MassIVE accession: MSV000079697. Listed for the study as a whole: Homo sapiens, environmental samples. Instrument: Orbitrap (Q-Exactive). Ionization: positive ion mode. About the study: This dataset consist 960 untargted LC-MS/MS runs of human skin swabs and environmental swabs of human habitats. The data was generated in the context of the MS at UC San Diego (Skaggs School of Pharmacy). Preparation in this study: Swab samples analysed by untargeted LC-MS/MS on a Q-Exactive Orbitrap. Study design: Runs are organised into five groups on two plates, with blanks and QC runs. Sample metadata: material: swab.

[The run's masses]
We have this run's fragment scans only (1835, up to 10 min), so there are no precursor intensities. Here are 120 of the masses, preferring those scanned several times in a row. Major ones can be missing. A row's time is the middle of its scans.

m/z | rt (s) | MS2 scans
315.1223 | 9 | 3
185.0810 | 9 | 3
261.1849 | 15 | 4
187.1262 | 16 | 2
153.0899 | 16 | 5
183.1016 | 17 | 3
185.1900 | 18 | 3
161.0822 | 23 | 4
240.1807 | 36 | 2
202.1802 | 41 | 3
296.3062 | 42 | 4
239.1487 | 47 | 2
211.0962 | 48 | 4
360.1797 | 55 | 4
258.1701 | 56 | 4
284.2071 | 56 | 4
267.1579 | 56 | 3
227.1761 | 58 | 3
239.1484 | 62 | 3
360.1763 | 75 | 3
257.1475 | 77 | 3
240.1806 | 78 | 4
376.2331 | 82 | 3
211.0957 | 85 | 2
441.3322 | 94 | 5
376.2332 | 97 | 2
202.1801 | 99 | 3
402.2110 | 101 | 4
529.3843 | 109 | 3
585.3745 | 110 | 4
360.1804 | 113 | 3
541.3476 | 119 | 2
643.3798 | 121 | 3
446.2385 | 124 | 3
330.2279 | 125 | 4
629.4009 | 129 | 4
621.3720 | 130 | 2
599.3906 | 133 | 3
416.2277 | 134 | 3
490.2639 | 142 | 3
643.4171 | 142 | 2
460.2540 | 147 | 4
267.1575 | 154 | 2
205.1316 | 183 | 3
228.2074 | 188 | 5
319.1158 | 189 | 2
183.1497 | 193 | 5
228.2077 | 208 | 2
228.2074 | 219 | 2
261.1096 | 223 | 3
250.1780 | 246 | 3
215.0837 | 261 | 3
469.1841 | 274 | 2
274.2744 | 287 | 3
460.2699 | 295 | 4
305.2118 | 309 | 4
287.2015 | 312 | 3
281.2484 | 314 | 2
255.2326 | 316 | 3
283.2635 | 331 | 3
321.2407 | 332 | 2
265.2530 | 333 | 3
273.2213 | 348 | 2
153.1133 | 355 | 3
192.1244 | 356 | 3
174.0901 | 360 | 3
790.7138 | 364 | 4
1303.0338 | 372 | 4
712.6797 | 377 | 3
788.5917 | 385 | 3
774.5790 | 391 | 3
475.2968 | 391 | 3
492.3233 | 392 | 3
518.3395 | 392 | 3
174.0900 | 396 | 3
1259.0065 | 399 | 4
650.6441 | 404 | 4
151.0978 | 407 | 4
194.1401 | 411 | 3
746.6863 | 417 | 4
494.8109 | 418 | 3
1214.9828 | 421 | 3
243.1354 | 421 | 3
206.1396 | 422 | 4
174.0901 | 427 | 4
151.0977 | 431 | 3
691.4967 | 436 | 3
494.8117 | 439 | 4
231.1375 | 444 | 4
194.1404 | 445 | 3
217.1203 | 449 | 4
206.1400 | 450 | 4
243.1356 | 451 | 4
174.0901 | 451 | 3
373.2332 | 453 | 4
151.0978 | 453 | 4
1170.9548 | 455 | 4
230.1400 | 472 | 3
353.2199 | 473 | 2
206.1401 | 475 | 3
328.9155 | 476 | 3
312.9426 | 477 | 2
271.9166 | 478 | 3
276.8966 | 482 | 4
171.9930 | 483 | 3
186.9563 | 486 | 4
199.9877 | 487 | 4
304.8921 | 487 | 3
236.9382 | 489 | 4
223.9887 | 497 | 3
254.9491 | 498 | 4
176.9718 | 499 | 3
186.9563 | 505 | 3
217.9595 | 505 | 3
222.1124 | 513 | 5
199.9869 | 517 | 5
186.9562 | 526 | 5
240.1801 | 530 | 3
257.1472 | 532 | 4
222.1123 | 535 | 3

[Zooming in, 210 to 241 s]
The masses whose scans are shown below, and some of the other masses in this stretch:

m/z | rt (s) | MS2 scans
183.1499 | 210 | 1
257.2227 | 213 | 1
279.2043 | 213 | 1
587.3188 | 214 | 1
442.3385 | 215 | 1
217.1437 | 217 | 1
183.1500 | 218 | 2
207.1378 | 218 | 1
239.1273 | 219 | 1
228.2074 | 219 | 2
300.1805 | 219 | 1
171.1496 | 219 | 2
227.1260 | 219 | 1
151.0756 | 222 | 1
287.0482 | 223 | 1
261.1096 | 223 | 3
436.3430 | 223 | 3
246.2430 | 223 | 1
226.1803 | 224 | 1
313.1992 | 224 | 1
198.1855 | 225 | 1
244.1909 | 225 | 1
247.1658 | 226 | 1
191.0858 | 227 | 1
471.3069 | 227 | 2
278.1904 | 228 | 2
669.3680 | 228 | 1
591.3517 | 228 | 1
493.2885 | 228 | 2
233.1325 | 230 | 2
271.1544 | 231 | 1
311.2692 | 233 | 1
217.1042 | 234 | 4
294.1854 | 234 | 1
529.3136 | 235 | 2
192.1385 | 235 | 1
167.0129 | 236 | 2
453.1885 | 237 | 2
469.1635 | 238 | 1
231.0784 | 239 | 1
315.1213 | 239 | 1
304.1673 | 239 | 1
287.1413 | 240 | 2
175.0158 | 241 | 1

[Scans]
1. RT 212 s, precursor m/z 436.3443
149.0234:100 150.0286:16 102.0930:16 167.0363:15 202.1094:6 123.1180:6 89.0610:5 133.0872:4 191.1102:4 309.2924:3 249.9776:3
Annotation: Ion formula C26H46NO4+; adduct and structure open. Estimated probability 0.94. Class: Benzene and substituted derivatives. This scan alone may not settle the call.
Possible structures for C26H42O4 [M+NH4]+ (probability): 0.22 Dinonyl phthalate, CCCCCCCCCOC(=O)c1ccccc1C(=O)OCCCCCCCCC; 0.06 2-octadecoxycarbonylbenzoic acid, CCCCCCCCCCCCCCCCCCOC(=O)c1ccccc1C(=O)O; 0.04 Octyl decyl phthalate, CCCCCCCCCCOC(=O)c1ccccc1C(=O)OCCCCCCCC; 0.68 not listed
Peak formulas, by exact mass: 202.1094 C9H16NO4+; 149.0234 C8H5O3+; 123.1180 C9H15+

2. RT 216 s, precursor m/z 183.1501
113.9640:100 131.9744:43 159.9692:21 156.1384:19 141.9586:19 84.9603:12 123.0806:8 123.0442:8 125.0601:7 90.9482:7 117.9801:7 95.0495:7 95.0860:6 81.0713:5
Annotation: Tentative composition C10H19N2O+. This scan alone may not settle the call. Much of the strong signal is not assigned to this ion.

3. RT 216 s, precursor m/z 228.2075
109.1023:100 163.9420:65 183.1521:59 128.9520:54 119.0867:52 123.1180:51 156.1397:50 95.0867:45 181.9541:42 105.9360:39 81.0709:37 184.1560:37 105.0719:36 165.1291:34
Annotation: Tentative composition C12H26N3O+. This spectrum alone may not be enough to confirm it.

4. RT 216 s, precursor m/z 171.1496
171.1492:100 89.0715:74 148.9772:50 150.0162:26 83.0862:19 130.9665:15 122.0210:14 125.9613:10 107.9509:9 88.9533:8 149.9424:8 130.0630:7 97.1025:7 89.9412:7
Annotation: C9H19N2O+; most likely C9H18N2O as [M+H]+. No structure assigned.

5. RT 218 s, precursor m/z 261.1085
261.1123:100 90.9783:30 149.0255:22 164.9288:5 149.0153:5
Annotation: Tentative composition C13H18NaO4+. This scan alone may not settle the call.

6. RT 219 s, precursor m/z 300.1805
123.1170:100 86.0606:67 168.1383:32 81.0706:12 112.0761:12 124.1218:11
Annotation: Ion formula C15H26NO5+; adduct and structure open. Estimated probability 1.00.
Peak formulas, by exact mass: 168.1383 C10H18NO+; 123.1170 C9H15+; 112.0761 C6H10NO+; 86.0606 C4H8NO+; 81.0706 C6H9+

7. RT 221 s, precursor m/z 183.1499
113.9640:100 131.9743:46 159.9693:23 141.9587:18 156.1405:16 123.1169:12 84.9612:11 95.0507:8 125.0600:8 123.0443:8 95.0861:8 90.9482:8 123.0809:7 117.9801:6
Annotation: Tentative composition C10H19N2O+. This scan alone may not settle the call. Much of the strong signal is not assigned to this ion.

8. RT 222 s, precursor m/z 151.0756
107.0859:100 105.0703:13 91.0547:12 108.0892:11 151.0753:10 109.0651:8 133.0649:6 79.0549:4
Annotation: C9H11O2+; most likely C9H10O2 as [M+H]+. No structure assigned. Estimated probability 0.99. Class: Benzene and substituted derivatives.
Possible structures for C9H10O2 [M+H]+ (probability): 0.23 3,4-Dimethylbenzoic acid, Cc1ccc(C(=O)O)cc1C; 0.09 Hydrocinnamic acid, O=C(O)CCc1ccccc1; 0.08 3,5-dimethylbenzoic acid, Cc1cc(C)cc(C(=O)O)c1; 0.07 2,3-dimethylbenzoic acid, Cc1cccc(C(=O)O)c1C; 0.05 2,4-dimethylbenzoic acid, Cc1ccc(C(=O)O)c(C)c1; 0.48 not listed
Peak formulas, by exact mass: 151.0753 C9H11O2+ precursor; 133.0649 C9H9O+; 109.0651 C7H9O+; 107.0859 C8H11+; 105.0703 C8H9+; 91.0547 C7H7+

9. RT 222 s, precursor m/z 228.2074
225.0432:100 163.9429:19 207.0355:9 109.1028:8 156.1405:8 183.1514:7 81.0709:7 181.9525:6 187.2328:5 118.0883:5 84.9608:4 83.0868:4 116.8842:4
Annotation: Tentative composition C12H26N3O+. This spectrum alone may not be enough to confirm it.

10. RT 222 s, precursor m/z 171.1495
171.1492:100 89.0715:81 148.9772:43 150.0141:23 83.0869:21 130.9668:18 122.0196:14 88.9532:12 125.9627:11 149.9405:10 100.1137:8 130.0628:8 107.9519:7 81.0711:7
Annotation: C9H19N2O+; most likely C9H18N2O as [M+H]+. No structure assigned.

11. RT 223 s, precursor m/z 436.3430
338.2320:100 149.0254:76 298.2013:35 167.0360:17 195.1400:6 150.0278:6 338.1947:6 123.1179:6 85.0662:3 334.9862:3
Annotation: Ion formula C26H46NO4+; adduct and structure open. Estimated probability 0.94. Class: Benzene and substituted derivatives.
Peak formulas, by exact mass: 338.2320 C19H32NO4+; 298.2013 C16H28NO4+; 123.1179 C9H15+

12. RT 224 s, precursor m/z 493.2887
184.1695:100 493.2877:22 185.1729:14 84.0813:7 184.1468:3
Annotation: Tentative composition C24H42N2NaO7+. This scan alone may not settle the call. Estimated probability 0.72.
Peak formulas, by exact mass: 493.2877 C24H42N2NaO7+ precursor; 184.1695 C11H22NO+; 84.0813 C5H10N+

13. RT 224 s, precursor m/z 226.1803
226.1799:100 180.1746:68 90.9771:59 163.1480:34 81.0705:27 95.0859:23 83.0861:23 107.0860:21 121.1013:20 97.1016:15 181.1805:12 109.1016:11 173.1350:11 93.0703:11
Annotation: Ion formula C13H24NO2+; adduct and structure open. Estimated probability 1.00.
Possible structures (probability): 0.09 13-amino-13-oxotridecanoic acid, NC(=O)CCCCCCCCCCCC(=O)O as [M+H-H2O]+ (in silico); 0.03 azacyclotetradecane-2,14-dione, O=C1CCCCCCCCCCCC(=O)N1 as [M+H]+; 0.03 12-(methylamino)-12-oxododecanoic acid, CNC(=O)CCCCCCCCCCC(=O)O as [M+H-H2O]+; 0.85 not listed
Peak formulas, by exact mass: 226.1799 C13H24NO2+ precursor; 180.1746 C12H22N+; 163.1480 C12H19+; 121.1013 C9H13+; 109.1016 C8H13+; 107.0860 C8H11+; 97.1016 C7H13+; 95.0859 C7H11+; 93.0703 C7H9+; 83.0861 C6H11+; 81.0705 C6H9+

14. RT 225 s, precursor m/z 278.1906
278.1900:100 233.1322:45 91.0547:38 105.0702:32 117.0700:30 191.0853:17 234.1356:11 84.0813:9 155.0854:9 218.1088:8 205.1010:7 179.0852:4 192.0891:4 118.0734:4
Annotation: [M+H]+ of Amitriptyline (C20H23N); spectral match. CN(C)CCC=C1c2ccccc2CCc2ccccc21 Stereochemistry is not determined. Compound class: Dibenzocycloheptenes.
Peak formulas, by exact mass: 278.1900 C20H24N+ precursor; 233.1322 C18H17+; 218.1088 C17H14+•; 205.1010 C16H13+ (*C=C1c2ccccc2CCc2ccccc21); 191.0853 C15H11+; 179.0852 C14H11+; 155.0854 C12H11+; 117.0700 C9H9+; 105.0702 C8H9+; 91.0547 C7H7+ benzyl/tropylium; 84.0813 C5H10N+

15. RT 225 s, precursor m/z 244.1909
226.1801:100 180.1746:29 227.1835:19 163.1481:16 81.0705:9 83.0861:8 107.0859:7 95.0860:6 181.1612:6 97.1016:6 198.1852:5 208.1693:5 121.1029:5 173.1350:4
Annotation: C13H26NO3+; most likely C13H25NO3 as [M+H]+. No structure assigned. Estimated probability 0.97. Class: Fatty Acyls.
Possible structures for C13H25NO3 [M+H]+ (probability): 0.21 13-amino-13-oxotridecanoic acid, NC(=O)CCCCCCCCCCCC(=O)O (in silico); 0.79 not listed
Peak formulas, by exact mass: 226.1801 C13H24NO2+; 208.1693 C13H22NO+; 198.1852 C12H24NO+; 180.1746 C12H22N+; 163.1481 C12H19+; 107.0859 C8H11+; 97.1016 C7H13+; 95.0860 C7H11+; 83.0861 C6H11+; 81.0705 C6H9+

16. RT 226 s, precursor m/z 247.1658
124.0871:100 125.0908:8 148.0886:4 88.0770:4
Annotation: Ion formula C12H19N6+; adduct and structure open. Estimated probability 0.97.
Peak formulas, by exact mass: 124.0871 C6H10N3+

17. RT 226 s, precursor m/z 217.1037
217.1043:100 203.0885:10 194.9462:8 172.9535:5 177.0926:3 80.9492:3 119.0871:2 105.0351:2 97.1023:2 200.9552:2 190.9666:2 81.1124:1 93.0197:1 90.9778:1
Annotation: Reads as inorganic or metal-containing ion. This scan alone may not settle the call. Estimated probability 0.76.

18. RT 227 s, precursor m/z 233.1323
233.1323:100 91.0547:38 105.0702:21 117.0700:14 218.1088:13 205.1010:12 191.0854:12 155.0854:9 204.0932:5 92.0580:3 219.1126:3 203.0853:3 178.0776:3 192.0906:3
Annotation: Ion formula C18H17+; adduct and structure open. Estimated probability 1.00.
Peak formulas, by exact mass: 233.1323 C18H17+ precursor; 218.1088 C17H14+•; 205.1010 C16H13+; 204.0932 C16H12+•; 203.0853 C16H11+; 191.0854 C15H11+; 155.0854 C12H11+; 117.0700 C9H9+; 105.0702 C8H9+; 91.0547 C7H7+

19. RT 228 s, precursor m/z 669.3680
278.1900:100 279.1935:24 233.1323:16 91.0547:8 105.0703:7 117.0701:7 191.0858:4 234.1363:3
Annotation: Ion formula C42H50N2NaO4+; adduct and structure open. Estimated probability 0.91.
Possible structures for C21H25NO2 [2M+Na]+ (probability): 0.15 CN(C)CCCC1(OC=O)c2ccccc2CCc2ccccc21 (in silico); 0.85 not listed
Peak formulas, by exact mass: 117.0701 C9H9+; 105.0703 C8H9+; 91.0547 C7H7+

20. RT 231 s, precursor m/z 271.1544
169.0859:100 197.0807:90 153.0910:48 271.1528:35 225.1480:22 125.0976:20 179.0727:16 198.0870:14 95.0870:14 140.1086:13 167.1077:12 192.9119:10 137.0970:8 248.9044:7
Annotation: C14H23O5+; most likely C14H22O5 as [M+H]+. No structure assigned. Estimated probability 0.95.
Peak formulas, by exact mass: 271.1528 C14H23O5+ precursor; 225.1480 C13H21O3+; 197.0807 C10H13O4+; 169.0859 C9H13O3+; 167.1077 C10H15O2+; 153.0910 C9H13O2+; 137.0970 C9H13O+; 125.0976 C8H13O+

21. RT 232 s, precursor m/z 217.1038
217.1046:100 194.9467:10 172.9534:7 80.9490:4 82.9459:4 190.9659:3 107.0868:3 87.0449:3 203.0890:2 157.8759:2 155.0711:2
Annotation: Reads as inorganic or metal-containing ion. This scan alone may not settle the call. Estimated probability 0.67.

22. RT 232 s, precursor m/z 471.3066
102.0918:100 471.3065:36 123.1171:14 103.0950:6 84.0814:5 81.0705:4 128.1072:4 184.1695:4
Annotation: Tentative composition C24H43N2O7+. Estimated probability 0.80.
Peak formulas, by exact mass: 471.3065 C24H43N2O7+ precursor; 128.1072 C7H14NO+; 123.1171 C9H15+; 102.0918 C5H12NO+; 84.0814 C5H10N+; 81.0705 C6H9+

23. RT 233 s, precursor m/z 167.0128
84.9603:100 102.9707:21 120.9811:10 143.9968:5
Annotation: Reads as inorganic or metal-containing ion. Estimated probability 0.80.

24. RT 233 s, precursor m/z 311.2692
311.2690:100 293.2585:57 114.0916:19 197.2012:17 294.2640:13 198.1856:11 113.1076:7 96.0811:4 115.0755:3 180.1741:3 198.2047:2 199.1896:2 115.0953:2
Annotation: Ion formula C18H35N2O2+; adduct and structure open. Estimated probability 0.97.
Possible structures for C18H34N2O2 [M+H]+ (probability): 0.43 1,8-diazacycloicosane-2,9-dione, O=C1CCCCCCCCCCCNC(=O)CCCCCN1; 0.57 not listed
Peak formulas, by exact mass: 311.2690 C18H35N2O2+ precursor; 293.2585 C18H33N2O+; 198.1856 C12H24NO+; 197.2012 C12H25N2+; 180.1741 C12H22N+; 115.0755 C6H11O2+; 114.0916 C6H12NO+; 113.1076 C6H13N2+; 96.0811 C6H10N+

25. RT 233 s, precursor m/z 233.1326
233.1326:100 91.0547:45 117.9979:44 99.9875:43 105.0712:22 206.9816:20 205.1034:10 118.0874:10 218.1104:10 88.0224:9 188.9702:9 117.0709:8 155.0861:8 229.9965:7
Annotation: Ion formula C18H17+; adduct and structure open. This scan alone may not settle the call.

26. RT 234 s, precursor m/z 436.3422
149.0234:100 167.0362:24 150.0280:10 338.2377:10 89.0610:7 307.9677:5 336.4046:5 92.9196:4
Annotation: C26H46NO4+; most likely C26H42O4 as [M+NH4]+. No structure assigned. Estimated probability 0.82. Class: Benzene and substituted derivatives.
Possible structures for C26H42O4 [M+NH4]+ (probability): 0.10 Dinonyl phthalate, CCCCCCCCCOC(=O)c1ccccc1C(=O)OCCCCCCCCC; 0.03 dinonan-2-yl benzene-1,3-dicarboxylate, CCCCCCCC(C)OC(=O)c1cccc(C(=O)OC(C)CCCCCCC)c1; 0.03 Di(2,6-dimethyl-4-heptyl) phthalate, CC(C)CC(CC(C)C)OC(=O)c1ccccc1C(=O)OC(CC(C)C)CC(C)C; 0.84 not listed
Peak formulas, by exact mass: 149.0234 C8H5O3+

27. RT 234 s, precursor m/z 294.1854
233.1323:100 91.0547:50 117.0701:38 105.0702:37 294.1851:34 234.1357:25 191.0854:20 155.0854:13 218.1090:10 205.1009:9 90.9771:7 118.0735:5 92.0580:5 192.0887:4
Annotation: Ion formula C20H24NO+; adduct and structure open. Estimated probability 1.00. Class: Dibenzocycloheptenes.
Peak formulas, by exact mass: 294.1851 C20H24NO+ precursor; 233.1323 C18H17+; 218.1090 C17H14+•; 205.1009 C16H13+; 191.0854 C15H11+; 155.0854 C12H11+; 117.0701 C9H9+; 105.0702 C8H9+; 91.0547 C7H7+

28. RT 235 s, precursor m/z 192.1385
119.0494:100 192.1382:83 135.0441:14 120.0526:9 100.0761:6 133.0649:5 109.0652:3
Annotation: Ion formula C12H18NO+; adduct and structure open. Estimated probability 1.00. Class: Benzene and substituted derivatives.
Peak formulas, by exact mass: 192.1382 C12H18NO+ precursor; 133.0649 C9H9O+; 119.0494 C8H7O+; 100.0761 C5H10NO+

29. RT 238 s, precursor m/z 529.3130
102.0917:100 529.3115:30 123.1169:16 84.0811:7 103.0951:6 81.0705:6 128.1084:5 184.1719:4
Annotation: Low-mass fragments fit 128.1084 C7H14NO+, 123.1169 C9H15+, 84.0811 C5H10N+, 81.0705 C6H9+. Candidate ion formulas, none certain: C26H45N2O9+, score 0.15.

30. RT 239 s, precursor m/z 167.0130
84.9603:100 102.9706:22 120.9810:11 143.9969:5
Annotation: Reads as inorganic or metal-containing ion. Estimated probability 0.80.

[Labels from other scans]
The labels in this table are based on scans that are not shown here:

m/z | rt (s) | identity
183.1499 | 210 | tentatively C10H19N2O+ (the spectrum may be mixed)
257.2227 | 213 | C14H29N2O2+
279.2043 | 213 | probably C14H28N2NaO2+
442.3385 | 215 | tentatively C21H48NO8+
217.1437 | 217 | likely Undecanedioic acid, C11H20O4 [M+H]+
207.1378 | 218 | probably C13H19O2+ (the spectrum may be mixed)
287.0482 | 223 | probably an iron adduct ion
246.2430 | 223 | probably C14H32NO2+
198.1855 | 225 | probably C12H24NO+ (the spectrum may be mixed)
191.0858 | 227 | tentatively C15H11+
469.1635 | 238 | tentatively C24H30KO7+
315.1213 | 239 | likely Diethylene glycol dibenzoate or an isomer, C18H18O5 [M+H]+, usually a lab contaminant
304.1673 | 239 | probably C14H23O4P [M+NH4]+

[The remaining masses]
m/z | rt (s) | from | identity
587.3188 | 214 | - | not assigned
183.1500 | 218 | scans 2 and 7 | tentatively C10H19N2O+ (the spectrum may be mixed)
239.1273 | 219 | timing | probably [M+Na]+ of the molecule that gives 217.1437 (likely Undecanedioic acid)
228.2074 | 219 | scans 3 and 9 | tentatively C12H26N3O+
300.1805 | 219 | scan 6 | C15H26NO5+
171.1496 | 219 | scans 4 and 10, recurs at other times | probably C9H18N2O [M+H]+ (perhaps background, or a peak's tail)
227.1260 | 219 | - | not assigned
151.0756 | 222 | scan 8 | probably C9H10O2 [M+H]+
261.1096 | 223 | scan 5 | tentatively C13H18NaO4+
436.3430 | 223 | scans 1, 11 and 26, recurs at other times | probably C26H42O4 [M+NH4]+ (perhaps background, or a peak's tail)
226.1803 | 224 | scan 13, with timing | probably [M+H-H2O]+ of the molecule that gives 244.1909 (C13H25NO3)
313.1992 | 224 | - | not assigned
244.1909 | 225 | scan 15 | probably C13H25NO3 [M+H]+
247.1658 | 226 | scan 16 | C12H19N6+
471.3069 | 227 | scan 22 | tentatively C24H43N2O7+
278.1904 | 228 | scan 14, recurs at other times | putatively Amitriptyline, C20H23N [M+H]+ (perhaps background, or a peak's tail)
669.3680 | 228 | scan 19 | C42H50N2NaO4+
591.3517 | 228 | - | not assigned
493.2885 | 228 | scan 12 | tentatively C24H42N2NaO7+
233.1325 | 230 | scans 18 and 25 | C18H17+
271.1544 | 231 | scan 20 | probably C14H22O5 [M+H]+
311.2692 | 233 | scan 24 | C18H35N2O2+
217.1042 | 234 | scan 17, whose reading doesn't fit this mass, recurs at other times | not assigned (perhaps background, or a peak's tail)
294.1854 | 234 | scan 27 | C20H24NO+
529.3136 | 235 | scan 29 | not assigned
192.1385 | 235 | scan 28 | C12H18NO+
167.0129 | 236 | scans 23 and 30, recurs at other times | probably an inorganic or metal-containing ion (perhaps background, or a peak's tail)
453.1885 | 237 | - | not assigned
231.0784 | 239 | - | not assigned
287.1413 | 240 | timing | probably [M+H]+ of the molecule that gives 304.1673 (C14H23O4P)
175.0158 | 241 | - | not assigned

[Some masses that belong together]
- At 217 s, 2 masses probably come from one molecule, likely Undecanedioic acid (C11H20O4): 217.1437 [M+H]+ and 239.1273 [M+Na]+.
- At 225 s, 2 masses probably come from one molecule, C13H25NO3: 244.1909 [M+H]+ and 226.1803 [M+H-H2O]+.
- At 239 s, 2 masses probably come from one molecule, C14H23O4P: 304.1673 [M+NH4]+ and 287.1413 [M+H]+.